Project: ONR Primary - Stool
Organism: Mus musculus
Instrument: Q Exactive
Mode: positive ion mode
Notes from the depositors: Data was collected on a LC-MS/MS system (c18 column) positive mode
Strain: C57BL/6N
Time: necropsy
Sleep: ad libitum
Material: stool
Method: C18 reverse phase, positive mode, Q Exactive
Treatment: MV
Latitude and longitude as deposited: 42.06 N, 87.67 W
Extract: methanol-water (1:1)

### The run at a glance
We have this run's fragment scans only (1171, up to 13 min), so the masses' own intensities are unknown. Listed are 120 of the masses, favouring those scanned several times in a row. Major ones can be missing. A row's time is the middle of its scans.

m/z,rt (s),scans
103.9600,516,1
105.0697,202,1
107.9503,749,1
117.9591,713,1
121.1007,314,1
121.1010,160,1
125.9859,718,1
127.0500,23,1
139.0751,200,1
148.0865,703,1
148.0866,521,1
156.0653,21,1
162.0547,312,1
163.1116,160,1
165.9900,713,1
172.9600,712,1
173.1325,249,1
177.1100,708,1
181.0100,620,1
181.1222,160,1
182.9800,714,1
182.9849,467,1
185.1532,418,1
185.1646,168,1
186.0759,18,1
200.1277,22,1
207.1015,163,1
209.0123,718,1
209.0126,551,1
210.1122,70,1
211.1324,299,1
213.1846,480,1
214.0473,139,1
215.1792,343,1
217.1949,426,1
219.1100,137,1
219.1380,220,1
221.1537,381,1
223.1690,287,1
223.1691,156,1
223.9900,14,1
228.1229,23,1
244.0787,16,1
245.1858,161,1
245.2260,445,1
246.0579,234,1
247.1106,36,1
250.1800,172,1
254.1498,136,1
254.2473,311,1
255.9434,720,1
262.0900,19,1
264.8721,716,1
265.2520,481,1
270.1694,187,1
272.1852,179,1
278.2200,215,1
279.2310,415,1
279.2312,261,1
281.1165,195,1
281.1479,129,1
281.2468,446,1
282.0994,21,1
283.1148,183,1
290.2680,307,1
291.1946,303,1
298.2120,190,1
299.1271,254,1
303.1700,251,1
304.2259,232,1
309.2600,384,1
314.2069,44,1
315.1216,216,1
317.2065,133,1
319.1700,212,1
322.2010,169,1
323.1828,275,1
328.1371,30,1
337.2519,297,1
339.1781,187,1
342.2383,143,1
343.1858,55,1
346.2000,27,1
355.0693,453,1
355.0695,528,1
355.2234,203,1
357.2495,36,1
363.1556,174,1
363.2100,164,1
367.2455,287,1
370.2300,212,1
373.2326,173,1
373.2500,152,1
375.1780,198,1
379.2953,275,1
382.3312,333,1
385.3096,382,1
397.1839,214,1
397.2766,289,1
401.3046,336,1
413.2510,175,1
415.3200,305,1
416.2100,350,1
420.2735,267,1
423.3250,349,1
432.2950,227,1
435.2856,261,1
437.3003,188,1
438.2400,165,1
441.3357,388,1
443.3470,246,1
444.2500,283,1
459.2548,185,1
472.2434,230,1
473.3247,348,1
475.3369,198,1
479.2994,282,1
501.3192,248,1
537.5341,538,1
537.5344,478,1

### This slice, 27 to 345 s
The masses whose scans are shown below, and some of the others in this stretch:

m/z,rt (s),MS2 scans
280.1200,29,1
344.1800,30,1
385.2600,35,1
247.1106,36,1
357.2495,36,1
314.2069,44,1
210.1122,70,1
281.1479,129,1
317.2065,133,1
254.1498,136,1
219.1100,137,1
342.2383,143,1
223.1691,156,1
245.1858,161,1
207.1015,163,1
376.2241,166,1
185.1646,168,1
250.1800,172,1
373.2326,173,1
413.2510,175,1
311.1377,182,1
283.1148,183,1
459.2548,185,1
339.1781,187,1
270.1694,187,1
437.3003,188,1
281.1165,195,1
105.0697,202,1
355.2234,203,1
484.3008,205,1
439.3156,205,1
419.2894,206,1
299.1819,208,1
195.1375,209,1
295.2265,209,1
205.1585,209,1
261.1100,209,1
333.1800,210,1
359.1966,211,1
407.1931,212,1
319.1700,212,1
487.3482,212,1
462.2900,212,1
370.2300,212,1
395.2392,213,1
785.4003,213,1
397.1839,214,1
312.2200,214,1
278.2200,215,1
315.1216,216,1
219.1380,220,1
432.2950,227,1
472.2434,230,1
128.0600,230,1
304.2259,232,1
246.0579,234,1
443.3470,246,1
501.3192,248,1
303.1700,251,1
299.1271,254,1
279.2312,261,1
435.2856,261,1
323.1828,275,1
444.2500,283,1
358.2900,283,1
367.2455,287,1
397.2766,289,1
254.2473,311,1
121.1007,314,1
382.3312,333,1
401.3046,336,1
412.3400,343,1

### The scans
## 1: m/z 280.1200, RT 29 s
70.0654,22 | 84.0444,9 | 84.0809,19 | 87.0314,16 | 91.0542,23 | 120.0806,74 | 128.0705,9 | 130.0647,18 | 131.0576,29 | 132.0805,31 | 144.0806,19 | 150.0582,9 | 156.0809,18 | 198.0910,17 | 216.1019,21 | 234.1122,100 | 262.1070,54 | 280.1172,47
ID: Likely metal adduct ion.

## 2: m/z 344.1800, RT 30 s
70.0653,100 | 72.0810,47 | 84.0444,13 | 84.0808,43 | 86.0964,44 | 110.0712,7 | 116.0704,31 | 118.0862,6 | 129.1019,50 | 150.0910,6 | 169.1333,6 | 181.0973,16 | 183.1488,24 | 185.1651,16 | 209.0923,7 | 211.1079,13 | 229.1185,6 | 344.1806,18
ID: Tentatively Glu-Val-Pro, CC(C)C(NC(=O)C(N)CCC(=O)O)C(=O)N1CCCC1C(=O)O or a related isomer (C15H25N3O6, [M+H]+). Class: Carboxylic acids and derivatives.
Peak assignments:
- 70.0653 = C4H8N+
- 72.0810 = C4H10N+
- 84.0444 = C4H6NO+
- 84.0808 = C5H10N+
- 86.0964 = C5H12N+
- 110.0712 = C5H8N3+
- 116.0704 = C5H10NO2+
- 118.0862 = C5H12NO2+
- 129.1019 = C6H13N2O+
- 150.0910 = C9H12NO+
- 169.1333 = C9H17N2O+
- 181.0973 = C9H13N2O2+
- 183.1488 = C10H19N2O+
- 185.1651 = C10H21N2O+
- 209.0923 = C10H13N2O3+
- 211.1079 = C10H15N2O3+
- 229.1185 = C10H17N2O4+
- 344.1806 = precursor

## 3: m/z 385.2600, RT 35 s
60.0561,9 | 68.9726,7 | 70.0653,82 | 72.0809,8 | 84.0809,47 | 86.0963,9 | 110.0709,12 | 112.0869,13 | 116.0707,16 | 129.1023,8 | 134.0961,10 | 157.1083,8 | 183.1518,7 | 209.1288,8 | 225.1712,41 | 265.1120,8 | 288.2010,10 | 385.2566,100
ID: Fragments with one fitting formula: 157.1083 C6H13N4O+, 134.0961 C9H12N+, 129.1023 C6H13N2O+, 116.0707 C5H10NO2+, 112.0869 C5H10N3+, 110.0709 C5H8N3+, 86.0963 C5H12N+, 84.0809 C5H10N+, 72.0809 C4H10N+, 70.0653 C4H8N+. Candidate ion formulas, none certain: C22H33N4O2+ 0.10. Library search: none.

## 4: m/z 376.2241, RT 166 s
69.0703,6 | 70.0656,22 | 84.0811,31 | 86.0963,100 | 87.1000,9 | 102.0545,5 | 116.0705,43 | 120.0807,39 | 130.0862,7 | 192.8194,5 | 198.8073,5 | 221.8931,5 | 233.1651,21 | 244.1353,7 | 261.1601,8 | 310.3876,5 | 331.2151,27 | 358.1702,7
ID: Tentatively Leu-Phe-Pro, CC(C)CC(N)C(=O)NC(Cc1ccccc1)C(=O)N1CCCC1C(=O)O or a related isomer (C20H29N3O4, [M+H]+).
Peak assignments:
- 69.0703 = C5H9+
- 70.0656 = C4H8N+
- 84.0811 = C5H10N+
- 86.0963 = C5H12N+
- 102.0545 = C4H8NO2+
- 116.0705 = C5H10NO2+
- 120.0807 = C8H10N+
- 130.0862 = C6H12NO2+
- 233.1651 = C14H21N2O+
- 261.1601 = C15H21N2O2+
Structure candidates for C20H29N3O4 [M+H]+, most likely first:
- Leu-Phe-Pro, CC(C)CC(N)C(=O)NC(Cc1ccccc1)C(=O)N1CCCC1C(=O)O: 0.25
- Ile-Phe-Pro, CCC(C)C(N)C(=O)NC(Cc1ccccc1)C(=O)N1CCCC1C(=O)O: 0.09
- Phe-Leu-Pro, CC(C)CC(NC(=O)C(N)Cc1ccccc1)C(=O)N1CCCC1C(=O)O: 0.04
- Phe-Ile-Pro, CCC(C)C(NC(=O)C(N)Cc1ccccc1)C(=O)N1CCCC1C(=O)O: 0.04
- other: 0.58

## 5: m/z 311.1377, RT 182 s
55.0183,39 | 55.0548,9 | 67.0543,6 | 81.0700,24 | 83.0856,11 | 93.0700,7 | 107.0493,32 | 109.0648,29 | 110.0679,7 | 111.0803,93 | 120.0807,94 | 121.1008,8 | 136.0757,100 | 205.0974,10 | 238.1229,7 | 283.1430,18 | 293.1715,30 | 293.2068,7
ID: Neutral losses: CO to 283.1430. Fragments with one fitting formula: 136.0757 C8H10NO+, 121.1008 C9H13+, 120.0807 C8H10N+, 111.0803 C7H11O+, 109.0648 C7H9O+, 107.0493 C7H7O+, 93.0700 C7H9+, 83.0856 C6H11+, 81.0700 C6H9+, 67.0543 C5H7+, 55.0548 C4H7+, 55.0183 C3H3O+. Candidate ion formulas, none certain: C18H19N2O3+ 0.27. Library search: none.

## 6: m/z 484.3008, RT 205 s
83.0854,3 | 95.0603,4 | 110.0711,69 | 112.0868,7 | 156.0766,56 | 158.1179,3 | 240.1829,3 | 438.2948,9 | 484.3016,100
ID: Likely formula C24H41N3O7 ([M+H]+, ion C24H42N3O7+). Class: Carboxylic acids and derivatives.
Peak assignments:
- 83.0854 = C6H11+
- 95.0603 = C5H7N2+
- 110.0711 = C5H8N3+
- 112.0868 = C5H10N3+
- 156.0766 = C6H10N3O2+
- 158.1179 = C8H16NO2+
- 438.2948 = C23H40N3O5+
- 484.3016 = precursor
Structure candidates for C24H41N3O7 [M+H]+, most likely first:
- CC(CCCCCCCCCC(=O)NC(Cc1cnc[nH]1)C(=O)O)OC1OC(C)C(O)CC1O (in silico): 0.11
- other: 0.89

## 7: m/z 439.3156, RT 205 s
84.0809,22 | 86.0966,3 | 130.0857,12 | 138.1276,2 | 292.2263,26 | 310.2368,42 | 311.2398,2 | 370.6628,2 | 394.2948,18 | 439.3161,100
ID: Best ion formula, uncertain: C24H43N2O5+. A better scan would help confirm this.
Peak assignments:
- 84.0809 = C5H10N+
- 86.0966 = C5H12N+
- 130.0857 = C6H12NO2+
- 138.1276 = C9H16N+
- 292.2263 = C18H30NO2+
- 310.2368 = C18H32NO3+
- 394.2948 = C23H40NO4+
- 439.3161 = precursor

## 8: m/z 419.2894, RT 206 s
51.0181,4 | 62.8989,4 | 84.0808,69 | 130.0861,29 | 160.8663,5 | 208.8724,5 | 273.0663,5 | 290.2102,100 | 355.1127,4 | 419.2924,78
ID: Candidate ion formulas, none certain: C24H39N2O4+ 0.71. If right, neutral C24H38N2O4, [M+H]+. Under C24H39N2O4+: fragment formulas: 290.2102 C18H28NO2+, 130.0861 C6H12NO2+, 84.0808 C5H10N+. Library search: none.

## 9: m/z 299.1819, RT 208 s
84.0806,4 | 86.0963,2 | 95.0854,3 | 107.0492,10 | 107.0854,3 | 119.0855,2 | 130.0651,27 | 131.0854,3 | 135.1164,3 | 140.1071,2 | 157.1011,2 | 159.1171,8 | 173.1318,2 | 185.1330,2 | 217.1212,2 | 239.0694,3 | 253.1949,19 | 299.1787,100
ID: Fragments with one fitting formula: 173.1318 C13H17+, 159.1171 C12H15+, 157.1011 C12H13+, 135.1164 C10H15+, 131.0854 C10H11+, 119.0855 C9H11+, 107.0854 C8H11+, 95.0854 C7H11+, 86.0963 C5H12N+, 84.0806 C5H10N+. No formula scored well. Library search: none.

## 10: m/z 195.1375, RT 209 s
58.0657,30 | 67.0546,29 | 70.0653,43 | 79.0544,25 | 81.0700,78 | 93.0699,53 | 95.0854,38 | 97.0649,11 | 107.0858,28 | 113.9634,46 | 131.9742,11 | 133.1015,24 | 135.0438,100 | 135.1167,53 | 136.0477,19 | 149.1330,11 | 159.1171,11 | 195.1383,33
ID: Neutral losses: 2 H2O to 159.1171, CH2O2 to 149.1330, C2H4O2 to 135.1167. Fragments with one fitting formula: 149.1330 C11H17+, 135.1167 C10H15+, 133.1015 C10H13+, 107.0858 C8H11+, 97.0649 C6H9O+, 95.0854 C7H11+, 93.0699 C7H9+, 81.0700 C6H9+, 79.0544 C6H7+, 67.0546 C5H7+, 58.0657 C3H8N+. No formula scored well. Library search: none.

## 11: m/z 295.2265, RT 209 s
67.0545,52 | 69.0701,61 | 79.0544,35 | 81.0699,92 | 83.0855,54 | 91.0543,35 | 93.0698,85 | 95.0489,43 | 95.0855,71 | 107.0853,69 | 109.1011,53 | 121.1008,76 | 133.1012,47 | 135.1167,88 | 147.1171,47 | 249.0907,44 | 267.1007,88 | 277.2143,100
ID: Fragments with one fitting formula: 147.1171 C11H15+, 135.1167 C10H15+, 133.1012 C10H13+, 121.1008 C9H13+, 109.1011 C8H13+, 107.0853 C8H11+, 95.0855 C7H11+, 95.0489 C6H7O+, 93.0698 C7H9+, 91.0543 C7H7+, 83.0855 C6H11+, 81.0699 C6H9+, 79.0544 C6H7+, 69.0701 C5H9+, 67.0545 C5H7+. No formula scored well. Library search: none.

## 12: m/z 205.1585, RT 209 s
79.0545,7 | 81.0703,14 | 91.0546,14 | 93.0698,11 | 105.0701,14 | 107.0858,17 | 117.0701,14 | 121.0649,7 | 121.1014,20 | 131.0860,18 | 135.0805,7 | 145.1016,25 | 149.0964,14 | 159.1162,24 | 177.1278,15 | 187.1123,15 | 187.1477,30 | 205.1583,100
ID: Neutral losses: H2O to 187.1477, C2H4 to 177.1278, C2H6O to 159.1162, C4H8 to 149.0964. Fragments with one fitting formula: 159.1162 C12H15+, 149.0964 C10H13O+, 145.1016 C11H13+, 135.0805 C9H11O+, 131.0860 C10H11+, 121.1014 C9H13+, 121.0649 C8H9O+, 117.0701 C9H9+, 107.0858 C8H11+, 105.0701 C8H9+, 93.0698 C7H9+, 91.0546 C7H7+, 81.0703 C6H9+, 79.0545 C6H7+. No formula scored well. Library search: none.

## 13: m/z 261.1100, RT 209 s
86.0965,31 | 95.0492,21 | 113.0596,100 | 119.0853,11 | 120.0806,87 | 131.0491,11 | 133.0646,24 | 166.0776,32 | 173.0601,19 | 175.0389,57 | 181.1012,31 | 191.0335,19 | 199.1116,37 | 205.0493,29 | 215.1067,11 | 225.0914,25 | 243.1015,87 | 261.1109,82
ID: Fragments with one fitting formula: 120.0806 C8H10N+, 119.0853 C9H11+, 113.0596 C6H9O2+, 95.0492 C6H7O+, 86.0965 C5H12N+. No formula scored well. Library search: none.

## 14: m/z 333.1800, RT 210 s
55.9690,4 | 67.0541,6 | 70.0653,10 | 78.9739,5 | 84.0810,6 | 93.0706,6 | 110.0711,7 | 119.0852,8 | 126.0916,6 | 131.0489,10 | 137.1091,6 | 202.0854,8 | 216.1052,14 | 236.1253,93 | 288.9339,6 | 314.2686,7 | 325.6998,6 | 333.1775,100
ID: Fragments with one fitting formula: 126.0916 C7H12NO+, 119.0852 C9H11+, 110.0711 C5H8N3+, 84.0810 C5H10N+, 70.0653 C4H8N+, 67.0541 C5H7+. No formula scored well. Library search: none.

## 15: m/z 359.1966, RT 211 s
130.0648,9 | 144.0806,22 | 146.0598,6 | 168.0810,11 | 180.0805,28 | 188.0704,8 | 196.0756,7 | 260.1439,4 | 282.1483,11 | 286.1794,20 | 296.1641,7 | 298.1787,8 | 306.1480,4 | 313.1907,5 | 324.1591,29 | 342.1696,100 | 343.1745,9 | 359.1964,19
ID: Likely formula C20H26N2O4 ([M+H]+, ion C20H27N2O4+).
Peak assignments:
- 130.0648 = C9H8N+
- 144.0806 = C10H10N+
- 146.0598 = C9H8NO+
- 168.0810 = C12H10N+
- 180.0805 = C13H10N+
- 188.0704 = C11H10NO2+
- 196.0756 = C13H10NO+
- 260.1439 = C19H18N+
- 282.1483 = C18H20NO2+
- 286.1794 = C18H24NO2+
- 296.1641 = C19H22NO2+
- 298.1787 = C19H24NO2+
- 306.1480 = C20H20NO2+
- 313.1907 = C19H25N2O2+
- 324.1591 = C20H22NO3+
- 342.1696 = C20H24NO4+
- 359.1964 = precursor
Structure candidates for C20H26N2O4 [M+H]+, most likely first:
- O=C(O)CCCCCCCC1NC(C(=O)O)Cc2c1[nH]c1ccccc21 (in silico): 0.17
- other: 0.83

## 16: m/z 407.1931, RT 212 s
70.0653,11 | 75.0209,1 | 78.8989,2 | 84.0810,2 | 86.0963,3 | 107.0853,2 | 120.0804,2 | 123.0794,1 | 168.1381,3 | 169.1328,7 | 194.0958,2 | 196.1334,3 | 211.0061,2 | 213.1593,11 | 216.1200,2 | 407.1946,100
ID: Likely formula C22H28N2O4 ([M+Na]+, ion C22H28N2NaO4+). This ion alone may not settle the call.
Peak assignments:
- 70.0653 = C4H8N+
- 84.0810 = C5H10N+
- 86.0963 = C5H12N+
- 107.0853 = C8H11+
- 120.0804 = C8H10N+
- 123.0794 = C8H11O+
- 168.1381 = C10H18NO+
- 169.1328 = C9H17N2O+
- 194.0958 = C14H12N+
- 196.1334 = C11H18NO2+
- 213.1593 = C11H21N2O2+
- 216.1200 = C8H19NNaO4+
- 407.1946 = precursor

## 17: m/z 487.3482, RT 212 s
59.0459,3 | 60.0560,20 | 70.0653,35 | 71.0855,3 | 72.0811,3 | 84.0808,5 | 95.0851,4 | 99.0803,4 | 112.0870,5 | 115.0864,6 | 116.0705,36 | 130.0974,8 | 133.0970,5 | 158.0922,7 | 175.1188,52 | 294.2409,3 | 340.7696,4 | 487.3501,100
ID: Fragments with one fitting formula: 158.0922 C6H12N3O2+, 133.0970 C5H13N2O2+, 130.0974 C5H12N3O+, 116.0705 C5H10NO2+, 115.0864 C5H11N2O+, 112.0870 C5H10N3+, 99.0803 C6H11O+, 95.0851 C7H11+, 84.0808 C5H10N+, 72.0811 C4H10N+, 71.0855 C5H11+, 70.0653 C4H8N+. Candidate ion formulas, none certain: C24H47N4O6+ 0.19. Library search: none.

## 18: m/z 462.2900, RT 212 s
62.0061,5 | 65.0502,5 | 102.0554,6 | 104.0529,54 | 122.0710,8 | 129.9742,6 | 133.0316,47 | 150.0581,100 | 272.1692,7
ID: Best ion formula, uncertain: C23H44NO6S+.
Peak assignments:
- 62.0061 = CH4NS+
- 102.0554 = C4H8NO2+
- 104.0529 = C4H10NS+
- 133.0316 = C5H9O2S+
- 150.0581 = C5H12NO2S+

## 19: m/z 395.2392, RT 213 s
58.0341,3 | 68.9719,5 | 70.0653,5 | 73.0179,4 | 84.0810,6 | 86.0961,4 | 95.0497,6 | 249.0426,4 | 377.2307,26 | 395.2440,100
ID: Fragments with one fitting formula: 95.0497 C6H7O+, 86.0961 C5H12N+, 84.0810 C5H10N+, 70.0653 C4H8N+. No formula scored well. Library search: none.

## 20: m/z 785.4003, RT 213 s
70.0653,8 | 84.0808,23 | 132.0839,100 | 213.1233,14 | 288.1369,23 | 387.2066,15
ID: Likely formula C38H56N8O8S ([M+H]+, ion C38H57N8O8S+).
Peak assignments:
- 70.0653 = C4H8N+
- 84.0808 = C5H10N+
- 132.0839 = C6H14NS+
Structure candidates for C38H56N8O8S [M+H]+, most likely first:
- CSCCC(C(=O)NC(CCC(N)=O)C(=O)NC(C(=O)NC(Cc1c[nH]c2ccccc12)C(=O)N1CCCC1C(=O)N1CCCC1C(=O)O)C(C)C)N(C)C (in silico): 0.10
- other: 0.90

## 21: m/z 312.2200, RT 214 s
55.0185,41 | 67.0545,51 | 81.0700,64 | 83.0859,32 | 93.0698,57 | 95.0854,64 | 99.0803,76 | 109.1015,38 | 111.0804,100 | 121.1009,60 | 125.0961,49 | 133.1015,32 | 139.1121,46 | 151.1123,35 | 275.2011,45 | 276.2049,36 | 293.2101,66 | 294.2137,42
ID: Fragments with one fitting formula: 133.1015 C10H13+, 121.1009 C9H13+, 111.0804 C7H11O+, 109.1015 C8H13+, 99.0803 C6H11O+, 95.0854 C7H11+, 93.0698 C7H9+, 83.0859 C6H11+, 81.0700 C6H9+, 67.0545 C5H7+, 55.0185 C3H3O+. No formula scored well. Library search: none.

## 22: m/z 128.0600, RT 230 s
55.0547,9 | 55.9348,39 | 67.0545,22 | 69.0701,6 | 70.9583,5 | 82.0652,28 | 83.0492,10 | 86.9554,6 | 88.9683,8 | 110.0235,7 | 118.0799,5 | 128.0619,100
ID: Fragments with one fitting formula: 83.0492 C5H7O+, 82.0652 C5H8N+, 67.0545 C5H7+, 55.0547 C4H7+. No formula scored well. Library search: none.

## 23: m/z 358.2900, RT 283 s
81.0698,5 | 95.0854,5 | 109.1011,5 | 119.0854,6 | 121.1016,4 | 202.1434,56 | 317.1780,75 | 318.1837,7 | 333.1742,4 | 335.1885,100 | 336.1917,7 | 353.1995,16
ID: Fragments with one fitting formula: 119.0854 C9H11+, 109.1011 C8H13+, 95.0854 C7H11+. No formula scored well. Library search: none.

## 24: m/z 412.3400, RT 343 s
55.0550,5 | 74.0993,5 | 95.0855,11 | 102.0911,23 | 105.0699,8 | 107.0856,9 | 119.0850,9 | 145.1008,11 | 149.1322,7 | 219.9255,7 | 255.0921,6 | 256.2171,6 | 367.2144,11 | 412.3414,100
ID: Fragments with one fitting formula: 149.1322 C11H17+, 145.1008 C11H13+, 119.0850 C9H11+, 107.0856 C8H11+, 105.0699 C8H9+, 102.0911 C5H12NO+, 95.0855 C7H11+. No formula scored well. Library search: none.

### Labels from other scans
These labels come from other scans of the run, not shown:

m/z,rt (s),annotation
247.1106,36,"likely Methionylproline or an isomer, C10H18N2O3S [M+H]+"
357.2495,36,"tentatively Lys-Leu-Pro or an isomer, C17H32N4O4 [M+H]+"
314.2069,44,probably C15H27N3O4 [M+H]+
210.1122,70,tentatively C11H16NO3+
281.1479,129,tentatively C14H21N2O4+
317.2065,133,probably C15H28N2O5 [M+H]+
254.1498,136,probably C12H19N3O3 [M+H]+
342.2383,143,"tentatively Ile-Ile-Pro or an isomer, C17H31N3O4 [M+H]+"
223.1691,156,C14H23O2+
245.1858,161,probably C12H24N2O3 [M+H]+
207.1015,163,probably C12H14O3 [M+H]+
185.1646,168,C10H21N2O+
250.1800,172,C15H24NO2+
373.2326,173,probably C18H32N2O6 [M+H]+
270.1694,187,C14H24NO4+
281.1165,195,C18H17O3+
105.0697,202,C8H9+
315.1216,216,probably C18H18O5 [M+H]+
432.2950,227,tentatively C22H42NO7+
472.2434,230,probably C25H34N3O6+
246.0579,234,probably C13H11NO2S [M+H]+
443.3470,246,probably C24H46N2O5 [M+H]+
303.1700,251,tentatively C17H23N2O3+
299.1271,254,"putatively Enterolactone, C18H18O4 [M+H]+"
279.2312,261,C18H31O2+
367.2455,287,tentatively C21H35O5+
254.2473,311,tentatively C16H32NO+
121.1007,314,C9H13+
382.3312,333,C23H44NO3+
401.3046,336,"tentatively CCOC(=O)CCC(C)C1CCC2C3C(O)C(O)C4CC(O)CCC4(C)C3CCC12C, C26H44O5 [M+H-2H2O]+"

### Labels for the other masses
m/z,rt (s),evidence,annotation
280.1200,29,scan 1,probably a metal adduct ion
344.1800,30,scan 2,"tentatively Glu-Val-Pro or an isomer, C15H25N3O6 [M+H]+"
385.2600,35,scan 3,unknown
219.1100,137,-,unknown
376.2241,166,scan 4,"tentatively Leu-Phe-Pro or an isomer, C20H29N3O4 [M+H]+"
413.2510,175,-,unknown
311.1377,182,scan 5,unknown
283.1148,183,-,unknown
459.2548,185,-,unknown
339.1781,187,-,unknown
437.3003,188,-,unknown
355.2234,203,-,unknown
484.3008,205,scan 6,probably C24H41N3O7 [M+H]+
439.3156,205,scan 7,tentatively C24H43N2O5+
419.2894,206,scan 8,unknown
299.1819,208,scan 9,unknown
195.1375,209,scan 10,unknown
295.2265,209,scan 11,unknown
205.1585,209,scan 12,unknown
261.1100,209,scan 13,unknown
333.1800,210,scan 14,unknown
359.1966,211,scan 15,probably C20H26N2O4 [M+H]+
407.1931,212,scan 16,probably C22H28N2O4 [M+Na]+
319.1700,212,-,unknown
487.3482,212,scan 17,unknown
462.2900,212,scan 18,tentatively C23H44NO6S+
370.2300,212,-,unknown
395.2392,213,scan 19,unknown
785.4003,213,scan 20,probably C38H56N8O8S [M+H]+
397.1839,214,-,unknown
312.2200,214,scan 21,unknown
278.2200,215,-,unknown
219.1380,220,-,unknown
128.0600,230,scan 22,unknown
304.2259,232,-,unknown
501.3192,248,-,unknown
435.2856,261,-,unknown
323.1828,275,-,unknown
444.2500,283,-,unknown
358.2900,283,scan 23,unknown
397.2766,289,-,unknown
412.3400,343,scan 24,unknown